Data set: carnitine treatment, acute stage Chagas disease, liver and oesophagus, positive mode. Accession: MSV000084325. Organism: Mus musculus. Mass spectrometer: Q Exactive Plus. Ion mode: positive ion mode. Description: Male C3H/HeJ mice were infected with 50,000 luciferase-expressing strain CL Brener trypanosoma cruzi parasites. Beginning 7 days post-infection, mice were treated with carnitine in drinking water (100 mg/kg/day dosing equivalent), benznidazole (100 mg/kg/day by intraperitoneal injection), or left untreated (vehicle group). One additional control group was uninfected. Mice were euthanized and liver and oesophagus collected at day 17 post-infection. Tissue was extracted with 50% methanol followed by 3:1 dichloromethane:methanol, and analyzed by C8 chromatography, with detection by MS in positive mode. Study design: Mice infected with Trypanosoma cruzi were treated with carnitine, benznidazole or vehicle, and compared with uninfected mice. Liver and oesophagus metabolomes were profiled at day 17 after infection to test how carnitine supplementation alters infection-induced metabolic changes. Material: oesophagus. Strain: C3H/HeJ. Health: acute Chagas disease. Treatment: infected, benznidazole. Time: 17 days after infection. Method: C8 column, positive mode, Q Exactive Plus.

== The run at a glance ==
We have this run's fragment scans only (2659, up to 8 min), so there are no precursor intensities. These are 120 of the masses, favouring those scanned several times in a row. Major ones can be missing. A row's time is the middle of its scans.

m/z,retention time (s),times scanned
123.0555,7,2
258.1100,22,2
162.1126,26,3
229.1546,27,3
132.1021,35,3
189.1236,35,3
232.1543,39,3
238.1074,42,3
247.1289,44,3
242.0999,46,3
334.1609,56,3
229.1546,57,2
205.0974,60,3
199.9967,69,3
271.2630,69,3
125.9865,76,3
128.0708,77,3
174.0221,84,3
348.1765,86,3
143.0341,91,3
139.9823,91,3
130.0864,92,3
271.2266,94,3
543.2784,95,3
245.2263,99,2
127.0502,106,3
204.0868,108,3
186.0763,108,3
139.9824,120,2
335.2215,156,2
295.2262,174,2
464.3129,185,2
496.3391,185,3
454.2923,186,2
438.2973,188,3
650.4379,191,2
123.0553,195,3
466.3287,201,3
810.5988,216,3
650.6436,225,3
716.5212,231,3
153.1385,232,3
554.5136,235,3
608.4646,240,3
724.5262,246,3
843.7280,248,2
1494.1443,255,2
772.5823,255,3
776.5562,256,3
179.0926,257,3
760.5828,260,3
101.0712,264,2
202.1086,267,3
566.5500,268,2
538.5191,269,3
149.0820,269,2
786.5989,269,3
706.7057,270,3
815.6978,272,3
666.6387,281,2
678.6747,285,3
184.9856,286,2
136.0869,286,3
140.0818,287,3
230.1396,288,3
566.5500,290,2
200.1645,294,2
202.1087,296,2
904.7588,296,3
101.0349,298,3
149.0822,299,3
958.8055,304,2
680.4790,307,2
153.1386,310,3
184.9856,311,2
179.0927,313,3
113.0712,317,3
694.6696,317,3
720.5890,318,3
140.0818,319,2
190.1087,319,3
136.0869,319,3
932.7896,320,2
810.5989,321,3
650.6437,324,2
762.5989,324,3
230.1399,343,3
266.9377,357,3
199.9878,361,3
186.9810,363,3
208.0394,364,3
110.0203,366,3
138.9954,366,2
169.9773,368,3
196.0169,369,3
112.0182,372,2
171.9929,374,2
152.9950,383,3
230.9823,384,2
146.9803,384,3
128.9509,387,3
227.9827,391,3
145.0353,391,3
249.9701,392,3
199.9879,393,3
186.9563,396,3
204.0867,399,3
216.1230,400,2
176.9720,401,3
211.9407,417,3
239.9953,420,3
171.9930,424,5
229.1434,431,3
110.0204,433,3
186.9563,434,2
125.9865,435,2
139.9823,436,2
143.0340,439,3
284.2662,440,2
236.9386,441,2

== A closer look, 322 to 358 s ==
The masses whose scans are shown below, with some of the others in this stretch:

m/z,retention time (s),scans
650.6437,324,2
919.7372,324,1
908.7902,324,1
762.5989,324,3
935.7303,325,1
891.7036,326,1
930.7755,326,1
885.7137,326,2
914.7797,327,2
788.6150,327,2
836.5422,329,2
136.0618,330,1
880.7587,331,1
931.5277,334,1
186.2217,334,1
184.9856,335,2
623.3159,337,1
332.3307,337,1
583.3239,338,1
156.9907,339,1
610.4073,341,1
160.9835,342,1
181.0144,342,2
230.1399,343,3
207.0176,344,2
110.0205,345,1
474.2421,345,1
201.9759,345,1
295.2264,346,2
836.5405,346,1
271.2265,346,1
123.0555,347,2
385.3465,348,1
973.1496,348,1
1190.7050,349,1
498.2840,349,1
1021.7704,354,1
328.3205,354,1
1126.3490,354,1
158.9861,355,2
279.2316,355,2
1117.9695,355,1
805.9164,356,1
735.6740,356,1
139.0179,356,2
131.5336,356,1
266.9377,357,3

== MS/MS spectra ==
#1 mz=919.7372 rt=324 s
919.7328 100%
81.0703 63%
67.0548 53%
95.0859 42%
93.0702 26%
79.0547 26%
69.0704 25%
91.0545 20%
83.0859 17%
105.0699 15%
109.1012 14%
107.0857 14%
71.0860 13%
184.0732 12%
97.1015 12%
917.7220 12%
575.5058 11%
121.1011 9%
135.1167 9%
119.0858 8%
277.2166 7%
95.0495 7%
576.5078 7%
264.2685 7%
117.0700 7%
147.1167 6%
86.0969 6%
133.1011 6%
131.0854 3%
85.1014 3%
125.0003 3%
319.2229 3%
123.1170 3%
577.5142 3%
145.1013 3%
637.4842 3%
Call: Ion formula probably C57H100NaO7+.
Peak formulas, by exact mass: 67.0548 C5H7+; 69.0704 C5H9+; 71.0860 C5H11+; 79.0547 C6H7+; 81.0703 C6H9+; 83.0859 C6H11+; 85.1014 C6H13+; 91.0545 C7H7+; 93.0702 C7H9+; 95.0495 C6H7O+; 95.0859 C7H11+; 97.1015 C7H13+; 105.0699 C8H9+; 107.0857 C8H11+; 109.1012 C8H13+; 117.0700 C9H9+; 119.0858 C9H11+; 121.1011 C9H13+; 123.1170 C9H15+; 131.0854 C10H11+; 133.1011 C10H13+; 135.1167 C10H15+; 145.1013 C11H13+; 147.1167 C11H15+; 277.2166 C18H29O2+; 575.5058 C37H67O4+; 919.7328 precursor

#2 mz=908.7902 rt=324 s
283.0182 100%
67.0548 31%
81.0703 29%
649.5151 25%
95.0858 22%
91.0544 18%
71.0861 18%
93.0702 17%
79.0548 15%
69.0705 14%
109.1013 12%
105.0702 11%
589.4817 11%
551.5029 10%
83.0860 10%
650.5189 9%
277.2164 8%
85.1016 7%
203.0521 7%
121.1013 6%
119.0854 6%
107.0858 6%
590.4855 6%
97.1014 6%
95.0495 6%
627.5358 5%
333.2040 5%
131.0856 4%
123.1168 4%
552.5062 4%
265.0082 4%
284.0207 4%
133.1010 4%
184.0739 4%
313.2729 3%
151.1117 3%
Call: Small ions: 121.1013 C9H13+, 119.0854 C9H11+, 109.1013 C8H13+, 107.0858 C8H11+, 105.0702 C8H9+, 97.1014 C7H13+, 95.0858 C7H11+, 95.0495 C6H7O+, 93.0702 C7H9+, 91.0544 C7H7+, 85.1016 C6H13+, 83.0860 C6H11+, 81.0703 C6H9+, 79.0548 C6H7+, 71.0861 C5H11+, 69.0705 C5H9+, 67.0548 C5H7+. Often a marker: 91.0544 (benzyl or tropylium); isomers are possible. No confident formula. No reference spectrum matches.

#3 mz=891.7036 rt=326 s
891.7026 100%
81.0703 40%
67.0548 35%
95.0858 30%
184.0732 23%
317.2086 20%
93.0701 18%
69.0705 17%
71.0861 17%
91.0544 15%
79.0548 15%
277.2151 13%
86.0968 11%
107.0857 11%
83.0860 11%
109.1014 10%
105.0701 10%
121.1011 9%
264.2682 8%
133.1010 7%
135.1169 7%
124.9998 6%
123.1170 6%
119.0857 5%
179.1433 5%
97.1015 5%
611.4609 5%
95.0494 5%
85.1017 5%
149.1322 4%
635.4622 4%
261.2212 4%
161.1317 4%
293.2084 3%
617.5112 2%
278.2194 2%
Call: Small ions: 149.1322 C11H17+, 135.1169 C10H15+, 133.1010 C10H13+, 123.1170 C9H15+, 121.1011 C9H13+, 119.0857 C9H11+, 109.1014 C8H13+, 107.0857 C8H11+, 105.0701 C8H9+, 97.1015 C7H13+, 95.0858 C7H11+, 95.0494 C6H7O+, 93.0701 C7H9+, 91.0544 C7H7+, 86.0968 C5H12N+, 85.1017 C6H13+, 83.0860 C6H11+, 81.0703 C6H9+, 79.0548 C6H7+, 71.0861 C5H11+, 69.0705 C5H9+, 67.0548 C5H7+. Often a marker: 91.0544 (benzyl or tropylium); isomers are possible. No confident formula. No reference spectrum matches.

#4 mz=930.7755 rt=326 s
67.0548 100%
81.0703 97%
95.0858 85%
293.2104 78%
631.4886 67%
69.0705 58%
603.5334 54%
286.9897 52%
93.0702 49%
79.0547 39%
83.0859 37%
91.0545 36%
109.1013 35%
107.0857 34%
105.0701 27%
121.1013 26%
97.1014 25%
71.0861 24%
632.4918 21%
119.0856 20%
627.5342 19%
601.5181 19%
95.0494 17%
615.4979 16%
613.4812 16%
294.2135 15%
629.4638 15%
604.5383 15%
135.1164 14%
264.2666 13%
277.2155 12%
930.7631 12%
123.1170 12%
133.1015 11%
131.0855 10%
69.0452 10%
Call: Ion formula probably C57H104NO8+.
Peak formulas, by exact mass: 67.0548 C5H7+; 69.0705 C5H9+; 71.0861 C5H11+; 79.0547 C6H7+; 81.0703 C6H9+; 83.0859 C6H11+; 91.0545 C7H7+; 93.0702 C7H9+; 95.0494 C6H7O+; 95.0858 C7H11+; 97.1014 C7H13+; 105.0701 C8H9+; 107.0857 C8H11+; 109.1013 C8H13+; 119.0856 C9H11+; 121.1013 C9H13+; 123.1170 C9H15+; 131.0855 C10H11+; 133.1015 C10H13+; 135.1164 C10H15+; 601.5181 C39H69O4+; 603.5334 C39H71O4+; 613.4812 C39H65O5+; 615.4979 C39H67O5+; 627.5342 C41H71O4+; 629.4638 C38H63NO6+•

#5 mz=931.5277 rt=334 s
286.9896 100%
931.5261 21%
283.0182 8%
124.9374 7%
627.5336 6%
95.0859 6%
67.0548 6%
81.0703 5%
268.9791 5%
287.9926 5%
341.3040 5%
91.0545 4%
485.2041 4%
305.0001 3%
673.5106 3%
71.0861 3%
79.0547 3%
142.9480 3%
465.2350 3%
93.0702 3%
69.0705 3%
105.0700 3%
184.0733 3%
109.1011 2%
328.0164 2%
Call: Small ions: 95.0859 C7H11+, 81.0703 C6H9+, 67.0548 C5H7+. No confident formula. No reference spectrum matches.

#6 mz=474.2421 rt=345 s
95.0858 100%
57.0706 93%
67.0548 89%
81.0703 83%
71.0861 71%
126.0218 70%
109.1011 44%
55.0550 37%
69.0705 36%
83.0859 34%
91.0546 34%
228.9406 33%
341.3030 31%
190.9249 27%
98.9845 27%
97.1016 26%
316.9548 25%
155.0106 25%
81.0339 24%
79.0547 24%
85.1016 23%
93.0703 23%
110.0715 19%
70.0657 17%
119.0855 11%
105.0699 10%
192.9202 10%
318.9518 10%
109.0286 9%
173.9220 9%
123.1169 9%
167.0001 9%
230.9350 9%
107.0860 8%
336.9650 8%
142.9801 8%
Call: Small ions: 123.1169 C9H15+, 119.0855 C9H11+, 110.0715 C5H8N3+, 109.1011 C8H13+, 109.0286 C6H5O2+, 107.0860 C8H11+, 105.0699 C8H9+, 97.1016 C7H13+, 95.0858 C7H11+, 93.0703 C7H9+, 91.0546 C7H7+, 85.1016 C6H13+, 83.0859 C6H11+, 81.0703 C6H9+, 81.0339 C5H5O+, 79.0547 C6H7+, 71.0861 C5H11+, 70.0657 C4H8N+, 69.0705 C5H9+, 67.0548 C5H7+, 57.0706 C4H9+, 55.0550 C4H7+. Often a marker: 110.0715 (histidine immonium), 91.0546 (benzyl or tropylium), 70.0657 (proline immonium); isomers are possible. No confident formula. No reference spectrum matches.

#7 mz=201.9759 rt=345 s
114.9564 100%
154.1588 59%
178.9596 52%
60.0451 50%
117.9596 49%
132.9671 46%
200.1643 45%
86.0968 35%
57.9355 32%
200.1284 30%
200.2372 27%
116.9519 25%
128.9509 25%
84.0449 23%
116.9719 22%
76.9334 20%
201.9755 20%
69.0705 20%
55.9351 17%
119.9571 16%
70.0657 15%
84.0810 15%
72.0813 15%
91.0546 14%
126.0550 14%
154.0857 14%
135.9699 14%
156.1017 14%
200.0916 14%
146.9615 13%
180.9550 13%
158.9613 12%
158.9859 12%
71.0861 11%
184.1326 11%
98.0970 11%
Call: No confident formula. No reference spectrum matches.

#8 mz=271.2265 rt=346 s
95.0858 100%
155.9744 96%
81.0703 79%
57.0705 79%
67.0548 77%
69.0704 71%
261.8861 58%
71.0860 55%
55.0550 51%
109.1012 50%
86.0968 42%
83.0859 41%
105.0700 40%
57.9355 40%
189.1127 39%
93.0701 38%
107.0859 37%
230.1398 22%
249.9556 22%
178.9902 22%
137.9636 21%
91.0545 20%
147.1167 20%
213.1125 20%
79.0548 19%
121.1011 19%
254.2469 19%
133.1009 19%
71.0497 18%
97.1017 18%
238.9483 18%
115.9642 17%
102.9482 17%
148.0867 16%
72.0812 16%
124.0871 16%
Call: Small ions: 109.1012 C8H13+, 97.1017 C7H13+, 95.0858 C7H11+, 83.0859 C6H11+, 81.0703 C6H9+, 71.0860 C5H11+, 71.0497 C4H7O+, 69.0704 C5H9+, 67.0548 C5H7+, 57.0705 C4H9+, 55.0550 C4H7+. No confident formula. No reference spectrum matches.

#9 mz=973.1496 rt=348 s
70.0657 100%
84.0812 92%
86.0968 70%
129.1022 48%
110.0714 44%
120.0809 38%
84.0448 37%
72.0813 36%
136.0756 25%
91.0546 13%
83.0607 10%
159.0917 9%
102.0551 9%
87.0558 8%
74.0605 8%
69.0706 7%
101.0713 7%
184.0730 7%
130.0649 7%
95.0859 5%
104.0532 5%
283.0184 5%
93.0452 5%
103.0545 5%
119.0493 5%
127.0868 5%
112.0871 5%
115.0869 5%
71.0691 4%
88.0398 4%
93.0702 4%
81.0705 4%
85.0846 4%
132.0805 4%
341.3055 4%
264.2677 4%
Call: Small ions: 159.0917 C10H11N2+, 130.0649 C9H8N+, 120.0809 C8H10N+, 110.0714 C5H8N3+, 102.0551 C4H8NO2+, 101.0713 C4H9N2O+, 95.0859 C7H11+, 93.0452 C5H5N2+, 91.0546 C7H7+, 87.0558 C3H7N2O+, 86.0968 C5H12N+, 84.0812 C5H10N+, 84.0448 C4H6NO+, 83.0607 C4H7N2+, 74.0605 C3H8NO+, 72.0813 C4H10N+, 70.0657 C4H8N+, 69.0706 C5H9+. Often a marker: 120.0809 (phenylalanine immonium), 110.0714 (histidine immonium), 84.0812 (lysine or pipecolate immonium); isomers are possible. No confident formula. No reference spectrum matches.

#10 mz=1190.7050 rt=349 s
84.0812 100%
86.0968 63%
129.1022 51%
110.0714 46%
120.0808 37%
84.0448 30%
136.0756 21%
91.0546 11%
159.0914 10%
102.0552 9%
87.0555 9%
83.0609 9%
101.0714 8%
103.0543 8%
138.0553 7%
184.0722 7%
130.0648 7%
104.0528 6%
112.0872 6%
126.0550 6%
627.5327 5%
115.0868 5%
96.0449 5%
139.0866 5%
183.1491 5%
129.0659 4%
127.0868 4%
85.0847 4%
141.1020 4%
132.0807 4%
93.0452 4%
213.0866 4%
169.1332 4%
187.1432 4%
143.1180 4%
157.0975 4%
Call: Small ions: 159.0914 C10H11N2+, 138.0553 C7H8NO2+, 130.0648 C9H8N+, 126.0550 C6H8NO2+, 120.0808 C8H10N+, 112.0872 C5H10N3+, 110.0714 C5H8N3+, 103.0543 C8H7+, 102.0552 C4H8NO2+, 101.0714 C4H9N2O+, 91.0546 C7H7+, 87.0555 C3H7N2O+, 86.0968 C5H12N+, 84.0812 C5H10N+, 84.0448 C4H6NO+, 83.0609 C4H7N2+. Often a marker: 120.0808 (phenylalanine immonium), 110.0714 (histidine immonium), 84.0812 (lysine or pipecolate immonium); isomers are possible. No confident formula. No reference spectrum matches.

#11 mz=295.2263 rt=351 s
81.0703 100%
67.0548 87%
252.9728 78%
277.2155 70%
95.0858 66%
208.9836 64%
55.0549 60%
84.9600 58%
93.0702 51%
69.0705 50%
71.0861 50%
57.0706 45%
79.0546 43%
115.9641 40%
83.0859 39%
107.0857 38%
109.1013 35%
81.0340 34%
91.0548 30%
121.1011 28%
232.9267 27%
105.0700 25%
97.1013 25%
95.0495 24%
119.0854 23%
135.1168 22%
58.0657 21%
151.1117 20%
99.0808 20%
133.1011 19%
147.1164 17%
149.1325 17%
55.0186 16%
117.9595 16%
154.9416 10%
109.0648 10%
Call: Ion formula C18H31O3+; adduct and structure open.
Peak formulas, by exact mass: 55.0186 C3H3O+; 55.0549 C4H7+; 57.0706 C4H9+; 67.0548 C5H7+; 69.0705 C5H9+; 71.0861 C5H11+; 79.0546 C6H7+; 81.0340 C5H5O+; 81.0703 C6H9+; 83.0859 C6H11+; 91.0548 C7H7+; 93.0702 C7H9+; 95.0495 C6H7O+; 95.0858 C7H11+; 97.1013 C7H13+; 99.0808 C6H11O+; 105.0700 C8H9+; 107.0857 C8H11+; 109.0648 C7H9O+; 109.1013 C8H13+; 119.0854 C9H11+; 121.1011 C9H13+; 133.1011 C10H13+; 135.1168 C10H15+; 147.1164 C11H15+; 149.1325 C11H17+; 151.1117 C10H15O+

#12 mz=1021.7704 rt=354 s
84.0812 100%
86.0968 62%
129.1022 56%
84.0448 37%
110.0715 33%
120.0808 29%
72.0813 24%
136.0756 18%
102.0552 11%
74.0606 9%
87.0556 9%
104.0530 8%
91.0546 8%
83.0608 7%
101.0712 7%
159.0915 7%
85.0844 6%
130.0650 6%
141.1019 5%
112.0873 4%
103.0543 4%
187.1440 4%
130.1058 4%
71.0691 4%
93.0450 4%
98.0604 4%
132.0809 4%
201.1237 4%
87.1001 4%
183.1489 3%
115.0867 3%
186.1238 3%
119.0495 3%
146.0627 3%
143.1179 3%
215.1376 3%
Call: Small ions: 159.0915 C10H11N2+, 130.0650 C9H8N+, 120.0808 C8H10N+, 110.0715 C5H8N3+, 102.0552 C4H8NO2+, 101.0712 C4H9N2O+, 91.0546 C7H7+, 87.0556 C3H7N2O+, 86.0968 C5H12N+, 84.0812 C5H10N+, 84.0448 C4H6NO+, 83.0608 C4H7N2+, 74.0606 C3H8NO+, 72.0813 C4H10N+. Often a marker: 120.0808 (phenylalanine immonium), 110.0715 (histidine immonium), 86.0968 (leucine or isoleucine immonium); isomers are possible. No confident formula. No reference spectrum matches.

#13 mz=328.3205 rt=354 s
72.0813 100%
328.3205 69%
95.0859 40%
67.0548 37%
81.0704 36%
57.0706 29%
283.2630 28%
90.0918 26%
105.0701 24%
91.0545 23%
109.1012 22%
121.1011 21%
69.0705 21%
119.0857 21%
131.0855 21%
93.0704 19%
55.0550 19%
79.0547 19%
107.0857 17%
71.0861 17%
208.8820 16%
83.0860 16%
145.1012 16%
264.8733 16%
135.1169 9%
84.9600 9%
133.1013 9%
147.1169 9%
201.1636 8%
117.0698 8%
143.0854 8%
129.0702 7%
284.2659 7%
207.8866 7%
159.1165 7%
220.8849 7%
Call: Ion C20H42NO2+, likely [M+H]+ of C20H41NO2; structure open.
Peak formulas, by exact mass: 55.0550 C4H7+; 57.0706 C4H9+; 67.0548 C5H7+; 69.0705 C5H9+; 71.0861 C5H11+; 72.0813 C4H10N+; 79.0547 C6H7+; 81.0704 C6H9+; 83.0860 C6H11+; 90.0918 C4H12NO+; 91.0545 C7H7+; 93.0704 C7H9+; 95.0859 C7H11+; 105.0701 C8H9+; 107.0857 C8H11+; 109.1012 C8H13+; 119.0857 C9H11+; 121.1011 C9H13+; 133.1013 C10H13+; 135.1169 C10H15+; 147.1169 C11H15+; 283.2630 C18H35O2+ loss of C2H7N; 328.3205 precursor

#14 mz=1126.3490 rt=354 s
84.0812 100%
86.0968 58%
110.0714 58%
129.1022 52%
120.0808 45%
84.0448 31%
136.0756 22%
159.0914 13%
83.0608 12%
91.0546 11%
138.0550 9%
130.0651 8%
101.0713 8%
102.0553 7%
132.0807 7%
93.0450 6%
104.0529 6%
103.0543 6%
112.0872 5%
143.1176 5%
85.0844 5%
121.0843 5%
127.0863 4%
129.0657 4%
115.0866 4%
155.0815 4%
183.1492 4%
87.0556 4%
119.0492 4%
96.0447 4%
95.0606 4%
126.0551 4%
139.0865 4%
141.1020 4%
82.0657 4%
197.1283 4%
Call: Small ions: 159.0914 C10H11N2+, 138.0550 C7H8NO2+, 132.0807 C9H10N+, 130.0651 C9H8N+, 120.0808 C8H10N+, 112.0872 C5H10N3+, 110.0714 C5H8N3+, 103.0543 C8H7+, 102.0553 C4H8NO2+, 101.0713 C4H9N2O+, 93.0450 C5H5N2+, 91.0546 C7H7+, 86.0968 C5H12N+, 84.0812 C5H10N+, 84.0448 C4H6NO+, 83.0608 C4H7N2+. Often a marker: 120.0808 (phenylalanine immonium), 110.0714 (histidine immonium), 84.0812 (lysine or pipecolate immonium); isomers are possible. No confident formula. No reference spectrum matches.

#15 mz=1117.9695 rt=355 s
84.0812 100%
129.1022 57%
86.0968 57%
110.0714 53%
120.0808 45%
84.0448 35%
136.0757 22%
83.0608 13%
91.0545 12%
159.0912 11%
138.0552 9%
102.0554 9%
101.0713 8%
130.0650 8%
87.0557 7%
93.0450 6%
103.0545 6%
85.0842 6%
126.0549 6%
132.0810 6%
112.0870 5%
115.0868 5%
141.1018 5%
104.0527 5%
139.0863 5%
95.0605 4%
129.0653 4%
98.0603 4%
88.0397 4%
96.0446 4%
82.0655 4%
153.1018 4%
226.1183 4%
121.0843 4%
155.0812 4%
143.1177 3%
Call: Small ions: 138.0552 C7H8NO2+, 132.0810 C9H10N+, 130.0650 C9H8N+, 120.0808 C8H10N+, 115.0868 C5H11N2O+, 112.0870 C5H10N3+, 110.0714 C5H8N3+, 103.0545 C8H7+, 102.0554 C4H8NO2+, 101.0713 C4H9N2O+, 93.0450 C5H5N2+, 91.0545 C7H7+, 87.0557 C3H7N2O+, 86.0968 C5H12N+, 84.0812 C5H10N+, 84.0448 C4H6NO+, 83.0608 C4H7N2+. Often a marker: 120.0808 (phenylalanine immonium), 110.0714 (histidine immonium), 86.0968 (leucine or isoleucine immonium); isomers are possible. No confident formula. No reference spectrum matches.

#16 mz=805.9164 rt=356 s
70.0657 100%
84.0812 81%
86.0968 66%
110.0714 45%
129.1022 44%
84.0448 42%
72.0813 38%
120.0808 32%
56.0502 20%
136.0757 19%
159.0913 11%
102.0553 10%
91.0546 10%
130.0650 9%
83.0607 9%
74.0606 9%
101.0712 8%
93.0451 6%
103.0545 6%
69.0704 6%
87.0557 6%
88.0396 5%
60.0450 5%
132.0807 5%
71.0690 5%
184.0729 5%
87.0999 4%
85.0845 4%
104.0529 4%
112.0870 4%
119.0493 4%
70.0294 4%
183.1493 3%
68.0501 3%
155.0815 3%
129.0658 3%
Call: Small ions: 132.0807 C9H10N+, 130.0650 C9H8N+, 120.0808 C8H10N+, 110.0714 C5H8N3+, 103.0545 C8H7+, 102.0553 C4H8NO2+, 101.0712 C4H9N2O+, 93.0451 C5H5N2+, 91.0546 C7H7+, 88.0396 C3H6NO2+, 87.0557 C3H7N2O+, 86.0968 C5H12N+, 84.0812 C5H10N+, 84.0448 C4H6NO+, 83.0607 C4H7N2+, 74.0606 C3H8NO+, 72.0813 C4H10N+, 70.0657 C4H8N+, 69.0704 C5H9+, 60.0450 C2H6NO+, 56.0502 C3H6N+. Often a marker: 120.0808 (phenylalanine immonium), 110.0714 (histidine immonium), 84.0812 (lysine or pipecolate immonium); isomers are possible. No confident formula. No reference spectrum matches.

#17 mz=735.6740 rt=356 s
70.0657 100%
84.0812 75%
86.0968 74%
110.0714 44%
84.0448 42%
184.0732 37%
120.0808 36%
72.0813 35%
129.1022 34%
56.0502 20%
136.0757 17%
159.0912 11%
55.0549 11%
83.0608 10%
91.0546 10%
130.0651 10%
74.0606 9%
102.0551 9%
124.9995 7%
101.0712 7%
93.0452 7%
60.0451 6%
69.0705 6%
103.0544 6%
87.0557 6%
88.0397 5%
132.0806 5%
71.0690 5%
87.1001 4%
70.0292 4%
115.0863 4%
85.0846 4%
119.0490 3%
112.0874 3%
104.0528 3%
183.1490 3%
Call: Small ions: 130.0651 C9H8N+, 120.0808 C8H10N+, 110.0714 C5H8N3+, 103.0544 C8H7+, 102.0551 C4H8NO2+, 101.0712 C4H9N2O+, 93.0452 C5H5N2+, 91.0546 C7H7+, 87.0557 C3H7N2O+, 86.0968 C5H12N+, 84.0812 C5H10N+, 84.0448 C4H6NO+, 83.0608 C4H7N2+, 74.0606 C3H8NO+, 72.0813 C4H10N+, 70.0657 C4H8N+, 69.0705 C5H9+, 60.0451 C2H6NO+, 56.0502 C3H6N+, 55.0549 C4H7+. Often a marker: 120.0808 (phenylalanine immonium), 110.0714 (histidine immonium), 84.0812 (lysine or pipecolate immonium); isomers are possible. No confident formula. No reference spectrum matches.

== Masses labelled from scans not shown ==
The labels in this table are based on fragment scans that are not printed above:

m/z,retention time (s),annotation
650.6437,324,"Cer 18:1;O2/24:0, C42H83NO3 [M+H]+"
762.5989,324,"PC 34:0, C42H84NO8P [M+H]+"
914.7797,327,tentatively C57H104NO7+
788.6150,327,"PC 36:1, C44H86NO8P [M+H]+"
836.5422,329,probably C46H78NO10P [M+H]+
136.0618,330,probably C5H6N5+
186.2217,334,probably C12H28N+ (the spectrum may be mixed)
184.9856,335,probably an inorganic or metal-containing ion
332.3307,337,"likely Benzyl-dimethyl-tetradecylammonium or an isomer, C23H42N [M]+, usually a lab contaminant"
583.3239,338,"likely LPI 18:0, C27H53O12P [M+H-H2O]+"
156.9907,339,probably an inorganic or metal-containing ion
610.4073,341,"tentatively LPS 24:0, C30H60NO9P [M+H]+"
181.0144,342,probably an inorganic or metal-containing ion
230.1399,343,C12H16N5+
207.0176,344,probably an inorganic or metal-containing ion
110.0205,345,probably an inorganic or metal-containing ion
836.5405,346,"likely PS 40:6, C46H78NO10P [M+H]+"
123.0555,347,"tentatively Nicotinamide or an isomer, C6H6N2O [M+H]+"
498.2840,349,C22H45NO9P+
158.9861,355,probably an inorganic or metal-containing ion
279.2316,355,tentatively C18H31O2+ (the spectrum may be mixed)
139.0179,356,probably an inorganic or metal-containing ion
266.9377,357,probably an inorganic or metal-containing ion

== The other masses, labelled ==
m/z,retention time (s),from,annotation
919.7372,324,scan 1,tentatively C57H100NaO7+
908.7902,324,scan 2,unassigned
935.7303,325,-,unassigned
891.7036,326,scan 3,unassigned
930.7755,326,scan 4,tentatively C57H104NO8+
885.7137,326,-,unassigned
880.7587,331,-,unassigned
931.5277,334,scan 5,unassigned
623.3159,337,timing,probably [M+Na]+ of the molecule that gives 583.3239 (likely LPI 18:0)
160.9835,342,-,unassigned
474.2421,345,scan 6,unassigned
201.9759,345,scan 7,unassigned
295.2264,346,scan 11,C18H31O3+
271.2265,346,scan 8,unassigned
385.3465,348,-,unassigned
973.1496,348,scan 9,unassigned
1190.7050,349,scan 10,unassigned
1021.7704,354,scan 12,unassigned
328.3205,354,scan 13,probably C20H41NO2 [M+H]+
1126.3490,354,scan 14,unassigned
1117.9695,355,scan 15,unassigned
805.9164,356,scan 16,unassigned
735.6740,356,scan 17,unassigned
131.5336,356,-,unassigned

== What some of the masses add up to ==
- At 338 s, 2 masses probably come from one molecule, likely LPI 18:0 (C27H53O12P): 583.3239 [M+H-H2O]+ and 623.3159 [M+Na]+.